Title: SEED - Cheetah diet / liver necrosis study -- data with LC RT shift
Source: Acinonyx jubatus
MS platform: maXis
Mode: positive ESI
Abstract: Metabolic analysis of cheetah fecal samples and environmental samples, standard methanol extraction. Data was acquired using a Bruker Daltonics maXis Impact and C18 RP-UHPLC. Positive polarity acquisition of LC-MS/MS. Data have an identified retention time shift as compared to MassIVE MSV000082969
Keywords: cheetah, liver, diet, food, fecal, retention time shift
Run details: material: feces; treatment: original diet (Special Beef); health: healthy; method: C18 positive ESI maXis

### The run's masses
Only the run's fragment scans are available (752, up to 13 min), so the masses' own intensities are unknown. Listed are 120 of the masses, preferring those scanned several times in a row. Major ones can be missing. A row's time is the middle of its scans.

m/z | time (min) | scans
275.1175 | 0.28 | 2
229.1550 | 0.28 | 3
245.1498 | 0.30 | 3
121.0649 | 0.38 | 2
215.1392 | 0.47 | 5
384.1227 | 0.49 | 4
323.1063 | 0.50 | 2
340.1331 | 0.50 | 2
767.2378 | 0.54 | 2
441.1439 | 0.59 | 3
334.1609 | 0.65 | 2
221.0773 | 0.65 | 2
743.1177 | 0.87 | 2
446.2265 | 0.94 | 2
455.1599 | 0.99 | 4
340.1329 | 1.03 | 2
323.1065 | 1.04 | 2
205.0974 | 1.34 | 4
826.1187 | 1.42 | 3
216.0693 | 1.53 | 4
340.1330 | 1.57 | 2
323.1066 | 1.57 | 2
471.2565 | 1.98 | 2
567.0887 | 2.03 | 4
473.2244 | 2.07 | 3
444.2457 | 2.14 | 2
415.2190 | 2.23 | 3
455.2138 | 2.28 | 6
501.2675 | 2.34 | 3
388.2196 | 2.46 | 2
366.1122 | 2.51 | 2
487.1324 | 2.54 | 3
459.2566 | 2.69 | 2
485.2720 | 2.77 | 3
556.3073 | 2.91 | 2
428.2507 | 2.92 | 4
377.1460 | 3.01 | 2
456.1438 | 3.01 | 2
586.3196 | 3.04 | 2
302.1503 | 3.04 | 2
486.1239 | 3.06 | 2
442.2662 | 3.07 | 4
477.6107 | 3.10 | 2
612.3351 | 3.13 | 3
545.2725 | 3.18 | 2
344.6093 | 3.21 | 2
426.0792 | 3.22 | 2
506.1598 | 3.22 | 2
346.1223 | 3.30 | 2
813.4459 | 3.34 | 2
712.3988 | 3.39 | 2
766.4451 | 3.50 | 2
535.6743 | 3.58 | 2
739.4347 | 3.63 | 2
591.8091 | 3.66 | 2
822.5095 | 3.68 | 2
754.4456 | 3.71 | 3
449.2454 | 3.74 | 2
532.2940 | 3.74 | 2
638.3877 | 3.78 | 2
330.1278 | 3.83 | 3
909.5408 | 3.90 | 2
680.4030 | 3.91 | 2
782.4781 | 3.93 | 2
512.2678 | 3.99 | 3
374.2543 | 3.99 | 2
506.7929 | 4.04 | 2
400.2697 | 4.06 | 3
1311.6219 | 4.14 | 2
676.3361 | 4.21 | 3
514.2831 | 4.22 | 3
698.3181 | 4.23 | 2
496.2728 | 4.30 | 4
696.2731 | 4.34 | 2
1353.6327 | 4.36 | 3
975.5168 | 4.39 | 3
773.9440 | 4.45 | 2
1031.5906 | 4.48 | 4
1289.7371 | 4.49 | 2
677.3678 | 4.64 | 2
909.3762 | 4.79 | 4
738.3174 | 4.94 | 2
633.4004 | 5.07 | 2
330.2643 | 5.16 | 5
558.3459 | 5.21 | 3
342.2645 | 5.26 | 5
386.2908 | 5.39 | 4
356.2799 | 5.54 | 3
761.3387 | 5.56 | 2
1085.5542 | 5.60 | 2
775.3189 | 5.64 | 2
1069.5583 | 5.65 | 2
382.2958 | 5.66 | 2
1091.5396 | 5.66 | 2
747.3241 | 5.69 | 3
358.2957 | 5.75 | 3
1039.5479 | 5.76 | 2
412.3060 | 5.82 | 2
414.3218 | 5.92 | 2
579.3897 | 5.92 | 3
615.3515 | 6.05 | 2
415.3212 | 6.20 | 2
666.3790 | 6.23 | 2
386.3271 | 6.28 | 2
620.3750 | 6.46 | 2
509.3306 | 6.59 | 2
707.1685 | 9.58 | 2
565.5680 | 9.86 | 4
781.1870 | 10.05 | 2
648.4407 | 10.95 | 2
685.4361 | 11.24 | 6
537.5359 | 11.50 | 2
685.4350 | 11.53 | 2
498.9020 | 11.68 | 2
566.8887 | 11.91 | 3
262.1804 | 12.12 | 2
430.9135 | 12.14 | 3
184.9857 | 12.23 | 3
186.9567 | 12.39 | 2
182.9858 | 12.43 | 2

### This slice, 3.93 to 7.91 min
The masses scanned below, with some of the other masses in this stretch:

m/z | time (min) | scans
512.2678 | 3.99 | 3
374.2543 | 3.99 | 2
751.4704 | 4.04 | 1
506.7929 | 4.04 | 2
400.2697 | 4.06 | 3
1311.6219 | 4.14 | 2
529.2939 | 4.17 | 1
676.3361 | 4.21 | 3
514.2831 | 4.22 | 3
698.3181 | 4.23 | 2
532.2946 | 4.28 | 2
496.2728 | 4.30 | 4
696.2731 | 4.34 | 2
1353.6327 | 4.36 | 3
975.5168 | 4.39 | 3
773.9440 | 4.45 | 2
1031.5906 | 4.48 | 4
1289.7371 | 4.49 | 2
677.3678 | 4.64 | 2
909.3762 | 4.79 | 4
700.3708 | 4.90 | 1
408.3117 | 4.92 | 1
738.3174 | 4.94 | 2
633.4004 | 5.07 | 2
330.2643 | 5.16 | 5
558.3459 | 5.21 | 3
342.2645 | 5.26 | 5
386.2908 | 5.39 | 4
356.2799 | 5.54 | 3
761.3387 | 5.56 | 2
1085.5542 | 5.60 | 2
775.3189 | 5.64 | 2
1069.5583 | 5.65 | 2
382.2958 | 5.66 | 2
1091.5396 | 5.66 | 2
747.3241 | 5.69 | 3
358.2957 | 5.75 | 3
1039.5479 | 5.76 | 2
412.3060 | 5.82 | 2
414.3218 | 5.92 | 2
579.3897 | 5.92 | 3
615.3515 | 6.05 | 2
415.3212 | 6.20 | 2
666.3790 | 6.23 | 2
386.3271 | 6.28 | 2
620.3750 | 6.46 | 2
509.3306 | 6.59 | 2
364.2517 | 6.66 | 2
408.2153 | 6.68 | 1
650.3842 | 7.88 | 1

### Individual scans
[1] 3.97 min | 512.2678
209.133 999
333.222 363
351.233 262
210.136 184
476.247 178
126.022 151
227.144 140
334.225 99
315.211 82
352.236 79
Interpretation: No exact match. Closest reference: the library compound, CC(CCC(=O)NCCS(=O)(=O)O)C1CCC2C3C(O)CC4CC(=O)CCC4(C)C3CC(O)C12C ([M+H]+ 514.2833), shifted by -2.0157 (-H2). (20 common, 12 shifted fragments) Likely C26H41NO7S, observed as [M+H]+. The scaffold is a hypothesis.
Fragment ions:
126.022: C2H8NO3S+
209.133: C16H17+
227.144: C16H19O+
315.211: C24H27+
333.222: C24H29O+
351.233: C24H31O2+
476.247: C26H38NO5S+

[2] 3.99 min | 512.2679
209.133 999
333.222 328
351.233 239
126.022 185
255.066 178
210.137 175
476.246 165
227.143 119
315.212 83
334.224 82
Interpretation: Likely formula C26H41NO7S ([M+H]+, ion C26H42NO7S+). Estimated probability 0.77. Class: Steroids and steroid derivatives.
Fragment ions:
126.022: C2H8NO3S+
209.133: C16H17+
227.143: C16H19O+
255.066: C15H11O4+
315.212: C24H27+
333.222: C24H29O+
351.233: C24H31O2+
476.246: C26H38NO5S+
Structure candidates for C26H41NO7S [M+H]+, most likely first:
CC(CCC(=O)NCCS(=O)(=O)O)C1CCC2C3C(O)CC4=CC(=O)CCC4(C)C3CC(O)C12C (in silico) 11%
something else 89%

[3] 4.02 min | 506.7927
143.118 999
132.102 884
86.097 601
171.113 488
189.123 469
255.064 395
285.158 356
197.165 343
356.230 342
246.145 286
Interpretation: Low-mass fragments fit 171.113 C8H15N2O2+, 143.118 C7H15N2O+, 132.102 C6H14NO2+, 86.097 C5H12N+. Commonly read as 86.097 (leucine or isoleucine immonium), though other structures fit.

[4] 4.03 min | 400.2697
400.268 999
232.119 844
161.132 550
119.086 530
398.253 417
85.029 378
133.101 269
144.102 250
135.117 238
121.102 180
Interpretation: Level 3: CAR 14:2;O2 | C21H37NO6 | [M+H]+. The places of the oxygens and of any double bond are not determined.
Fragment ions:
85.029: C4H5O2+
119.086: C9H11+
121.102: C9H13+
133.101: C10H13+
135.117: C10H15+
144.102: C7H14NO2+
161.132: C12H17+
232.119: C10H18NO5+
400.268: C21H38NO6+ precursor

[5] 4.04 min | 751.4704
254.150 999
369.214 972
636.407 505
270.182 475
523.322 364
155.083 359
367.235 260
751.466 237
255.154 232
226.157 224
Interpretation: No confident match or formula.

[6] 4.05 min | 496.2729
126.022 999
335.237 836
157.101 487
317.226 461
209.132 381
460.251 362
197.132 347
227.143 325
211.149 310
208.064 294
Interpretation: The ion is C26H42NO6S+. Estimated probability 1.00. Class: Steroids and steroid derivatives.
Fragment ions:
126.022: C2H8NO3S+
157.101: C12H13+
197.132: C15H17+
208.064: C7H14NO4S+
209.132: C16H17+
211.149: C16H19+
227.143: C16H19O+
317.226: C24H29+
335.237: C24H31O+
460.251: C26H38NO4S+

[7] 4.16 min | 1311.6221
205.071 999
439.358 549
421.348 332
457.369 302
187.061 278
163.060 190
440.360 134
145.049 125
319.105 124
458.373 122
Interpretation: The ion is C61H99O30+. Estimated probability 0.98. Class: Organooxygen compounds.
Fragment ions:
145.049: C6H9O4+
163.060: C6H11O5+
187.061: C8H11O5+
205.071: C8H13O6+
421.348: C30H45O+
439.358: C30H47O2+
457.369: C30H49O3+

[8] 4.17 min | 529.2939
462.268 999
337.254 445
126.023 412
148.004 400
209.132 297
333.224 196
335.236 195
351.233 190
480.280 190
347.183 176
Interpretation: Tentative composition C26H45N2O7S+. Estimated probability 0.52. Class: Steroids and steroid derivatives.
Fragment ions:
126.023: C2H8NO3S+
335.236: C16H35N2O3S+
337.254: C24H33O+

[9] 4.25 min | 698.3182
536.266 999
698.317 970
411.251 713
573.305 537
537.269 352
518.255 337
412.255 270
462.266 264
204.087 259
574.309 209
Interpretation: Likely formula C32H53NO12S ([M+Na]+, ion C32H53NNaO12S+). Estimated probability 0.92. Class: Steroids and steroid derivatives.
Fragment ions:
204.087: C8H14NO5+
411.251: C24H36NaO4+
518.255: C26H41NNaO6S+
536.266: C26H43NNaO7S+
573.305: C30H46NaO9+
698.317: C32H53NNaO12S+ precursor

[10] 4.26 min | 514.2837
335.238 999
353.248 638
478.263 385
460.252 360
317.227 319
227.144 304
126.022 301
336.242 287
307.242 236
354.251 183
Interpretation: The ion is C26H44NO7S+. Estimated probability 1.00. Class: Steroids and steroid derivatives.
Fragment ions:
126.022: C2H8NO3S+
227.144: C16H19O+
307.242: C23H31+
317.227: C24H29+
335.238: C24H31O+
353.248: C24H33O2+
460.252: C26H38NO4S+
478.263: C26H40NO5S+

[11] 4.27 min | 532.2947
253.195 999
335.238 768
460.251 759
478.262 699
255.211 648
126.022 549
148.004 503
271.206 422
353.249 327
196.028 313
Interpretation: Likely formula C26H45NO8S ([M+H]+, ion C26H46NO8S+). Estimated probability 0.98. Class: Steroids and steroid derivatives.
Fragment ions:
126.022: C2H8NO3S+
196.028: C5H10NO5S+
253.195: C19H25+
255.211: C19H27+
271.206: C19H27O+
335.238: C24H31O+
353.249: C24H33O2+
460.251: C26H38NO4S+
478.262: C26H40NO5S+

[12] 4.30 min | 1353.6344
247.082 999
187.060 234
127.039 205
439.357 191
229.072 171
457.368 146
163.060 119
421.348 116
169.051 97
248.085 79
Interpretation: The ion is C63H101O31+. Estimated probability 0.90. Class: Organooxygen compounds.
Fragment ions:
127.039: C6H7O3+
163.060: C6H11O5+
169.051: C8H9O4+
187.060: C8H11O5+
229.072: C10H13O6+
247.082: C10H15O7+
421.348: C30H45O+
439.357: C30H47O2+
457.368: C30H49O3+

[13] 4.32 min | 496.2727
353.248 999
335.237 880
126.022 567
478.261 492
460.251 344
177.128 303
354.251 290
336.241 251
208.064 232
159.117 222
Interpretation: Comes out with scan 11, and together they fit one molecule, C26H45NO8S, as [M+H]+ there and [M+H-2H2O]+ here. So this ion is probably C26H42NO6S+.
Fragment ions:
126.022: C2H8NO3S+
159.117: C12H15+
177.128: C12H17O+
208.064: C7H14NO4S+
335.237: C24H31O+
353.248: C24H33O2+
460.251: C26H38NO4S+
478.261: C26H40NO5S+

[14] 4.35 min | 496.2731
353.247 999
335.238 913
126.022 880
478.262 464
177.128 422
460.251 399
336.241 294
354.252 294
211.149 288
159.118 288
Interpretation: Comes out with scan 11, and the two masses fit one molecule, C26H45NO8S, as [M+H]+ there and [M+H-2H2O]+ here. That would make the ion C26H42NO6S+.
Fragment ions:
126.022: C2H8NO3S+
159.118: C12H15+
177.128: C12H17O+
211.149: C16H19+
335.238: C24H31O+
353.247: C24H33O2+
460.251: C26H38NO4S+
478.262: C26H40NO5S+

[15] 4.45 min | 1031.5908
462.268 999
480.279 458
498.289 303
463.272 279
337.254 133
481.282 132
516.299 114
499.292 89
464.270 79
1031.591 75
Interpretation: The ion is C52H91N2O14S2+. Estimated probability 1.00. Class: Steroids and steroid derivatives.
Fragment ions:
462.268: C26H40NO4S+
480.279: C26H42NO5S+
498.289: C26H44NO6S+
1031.591: C52H91N2O14S2+ precursor

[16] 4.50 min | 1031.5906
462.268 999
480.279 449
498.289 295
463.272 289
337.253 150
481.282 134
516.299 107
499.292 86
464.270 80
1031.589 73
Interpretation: The ion is C52H91N2O14S2+. Estimated probability 1.00. Class: Steroids and steroid derivatives.
Fragment ions:
462.268: C26H40NO4S+
464.270: C22H42NO7S+
480.279: C26H42NO5S+
498.289: C26H44NO6S+
1031.589: C52H91N2O14S2+ precursor

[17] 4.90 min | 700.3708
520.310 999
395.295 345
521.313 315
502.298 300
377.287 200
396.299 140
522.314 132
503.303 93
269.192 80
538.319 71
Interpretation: Mass differences fit C6H12O6 to 520.310.

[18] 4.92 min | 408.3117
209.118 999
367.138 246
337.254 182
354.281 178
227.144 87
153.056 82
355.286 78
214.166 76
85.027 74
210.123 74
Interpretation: Mass differences fit 3 H2O to 354.281.

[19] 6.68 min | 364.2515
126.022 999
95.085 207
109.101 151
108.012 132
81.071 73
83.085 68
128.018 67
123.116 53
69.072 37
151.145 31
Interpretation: [M+H]+, C18H37NO4S, CCCCCCCCCCCCCCCC(=O)NCCS(=O)(=O)O, Tau-C16:0 [level 2] Chain isomers are possible. (Lipids and lipid-like molecules / Fatty Acyls).
Fragment ions:
81.071: C6H9+
83.085: C6H11+
95.085: C7H11+
108.012: C2H6NO2S+
109.101: C8H13+
123.116: C9H15+
126.022: C2H8NO3S+

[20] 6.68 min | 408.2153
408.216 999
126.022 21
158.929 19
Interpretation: Comes out with scan 19, and the two masses fit one molecule, C18H37NO4S, as [M+H]+ there and [M+2Na-H]+ here. Going by this scan only: Tentative composition C25H30NO4+. Possibly formed in the source.

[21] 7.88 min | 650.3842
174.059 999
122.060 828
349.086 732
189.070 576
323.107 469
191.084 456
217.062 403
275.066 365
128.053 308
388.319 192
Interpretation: Tentative composition C34H56N3O7S+. Estimated probability 0.58.
Fragment ions:
122.060: C7H8NO+
128.053: C6H10NS+
174.059: C7H12NO2S+
191.084: C7H15N2O2S+
217.062: C11H9N2O3+
275.066: C13H11N2O5+

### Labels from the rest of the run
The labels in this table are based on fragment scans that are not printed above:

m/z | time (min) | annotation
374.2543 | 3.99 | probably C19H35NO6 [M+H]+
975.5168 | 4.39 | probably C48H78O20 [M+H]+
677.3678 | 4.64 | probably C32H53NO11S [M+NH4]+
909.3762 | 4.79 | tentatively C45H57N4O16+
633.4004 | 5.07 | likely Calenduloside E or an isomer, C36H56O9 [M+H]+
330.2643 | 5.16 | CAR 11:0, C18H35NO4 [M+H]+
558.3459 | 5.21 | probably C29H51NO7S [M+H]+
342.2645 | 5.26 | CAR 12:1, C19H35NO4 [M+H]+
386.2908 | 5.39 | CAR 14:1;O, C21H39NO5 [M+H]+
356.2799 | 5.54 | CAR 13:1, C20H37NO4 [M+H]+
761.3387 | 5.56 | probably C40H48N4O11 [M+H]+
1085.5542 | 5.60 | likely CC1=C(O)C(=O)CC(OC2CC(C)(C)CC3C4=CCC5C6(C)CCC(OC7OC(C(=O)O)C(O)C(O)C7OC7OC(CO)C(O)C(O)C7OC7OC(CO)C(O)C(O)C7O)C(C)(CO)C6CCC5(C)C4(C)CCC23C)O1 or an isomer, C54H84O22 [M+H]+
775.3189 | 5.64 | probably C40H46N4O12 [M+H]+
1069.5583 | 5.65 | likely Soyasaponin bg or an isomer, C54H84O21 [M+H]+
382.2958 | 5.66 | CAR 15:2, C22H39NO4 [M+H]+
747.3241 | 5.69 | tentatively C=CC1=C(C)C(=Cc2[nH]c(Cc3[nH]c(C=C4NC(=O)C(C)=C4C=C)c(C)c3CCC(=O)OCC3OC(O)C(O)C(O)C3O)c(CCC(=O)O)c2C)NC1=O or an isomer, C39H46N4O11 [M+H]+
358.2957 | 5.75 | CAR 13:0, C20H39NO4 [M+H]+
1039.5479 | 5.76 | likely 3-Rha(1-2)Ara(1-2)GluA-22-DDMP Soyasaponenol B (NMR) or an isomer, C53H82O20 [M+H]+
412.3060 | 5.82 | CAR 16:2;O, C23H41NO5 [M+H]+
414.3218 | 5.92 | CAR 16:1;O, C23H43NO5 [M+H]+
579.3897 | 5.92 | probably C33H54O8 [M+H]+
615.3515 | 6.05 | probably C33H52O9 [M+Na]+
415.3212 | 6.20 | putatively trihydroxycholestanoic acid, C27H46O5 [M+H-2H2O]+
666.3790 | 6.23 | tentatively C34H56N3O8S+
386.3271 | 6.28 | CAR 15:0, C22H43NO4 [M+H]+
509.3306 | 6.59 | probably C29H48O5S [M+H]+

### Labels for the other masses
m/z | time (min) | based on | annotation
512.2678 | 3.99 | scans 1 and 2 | probably C26H41NO7S [M+H]+
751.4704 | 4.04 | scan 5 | no label
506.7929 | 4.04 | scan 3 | no label
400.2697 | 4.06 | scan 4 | CAR 14:2;O2, C21H37NO6 [M+H]+
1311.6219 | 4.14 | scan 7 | C61H99O30+
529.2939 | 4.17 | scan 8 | tentatively C26H45N2O7S+
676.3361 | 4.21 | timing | probably [M+H]+ of the molecule that gives 698.3181 (C32H53NO12S)
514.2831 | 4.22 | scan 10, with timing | probably [M+H-H2O]+ of the molecule that gives 532.2946 (C26H45NO8S)
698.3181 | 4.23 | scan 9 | probably C32H53NO12S [M+Na]+
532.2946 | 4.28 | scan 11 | probably C26H45NO8S [M+H]+
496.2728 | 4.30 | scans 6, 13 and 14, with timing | probably [M+H-2H2O]+ of the molecule that gives 532.2946 (C26H45NO8S)
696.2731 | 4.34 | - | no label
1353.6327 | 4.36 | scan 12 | C63H101O31+
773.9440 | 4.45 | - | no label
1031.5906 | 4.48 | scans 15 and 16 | C52H91N2O14S2+
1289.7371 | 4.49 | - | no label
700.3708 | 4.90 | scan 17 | no label
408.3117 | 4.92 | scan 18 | no label
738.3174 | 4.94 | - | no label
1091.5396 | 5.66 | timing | probably [M+Na]+ of the molecule that gives 1069.5583 (likely Soyasaponin bg or an isomer)
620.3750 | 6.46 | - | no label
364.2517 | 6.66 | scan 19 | putatively Tau-C16:0 or an isomer, C18H37NO4S [M+H]+
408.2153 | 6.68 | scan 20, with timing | tentatively C25H30NO4+, though it may just be [M+2Na-H]+ of the molecule that gives 364.2517 (putatively Tau-C16:0 or an isomer)
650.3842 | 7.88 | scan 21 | tentatively C34H56N3O7S+

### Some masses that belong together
- At 4.23 min, 2 masses probably come from one molecule, C32H53NO12S: 698.3181 [M+Na]+ and 676.3361 [M+H]+.
- At 4.28 min, 3 masses probably come from one molecule, C26H45NO8S: 532.2946 [M+H]+, 514.2831 [M+H-H2O]+ and 496.2728 [M+H-2H2O]+.
- At 5.65 min, 2 masses probably come from one molecule, likely Soyasaponin bg or an isomer (C54H84O21): 1069.5583 [M+H]+ and 1091.5396 [M+Na]+.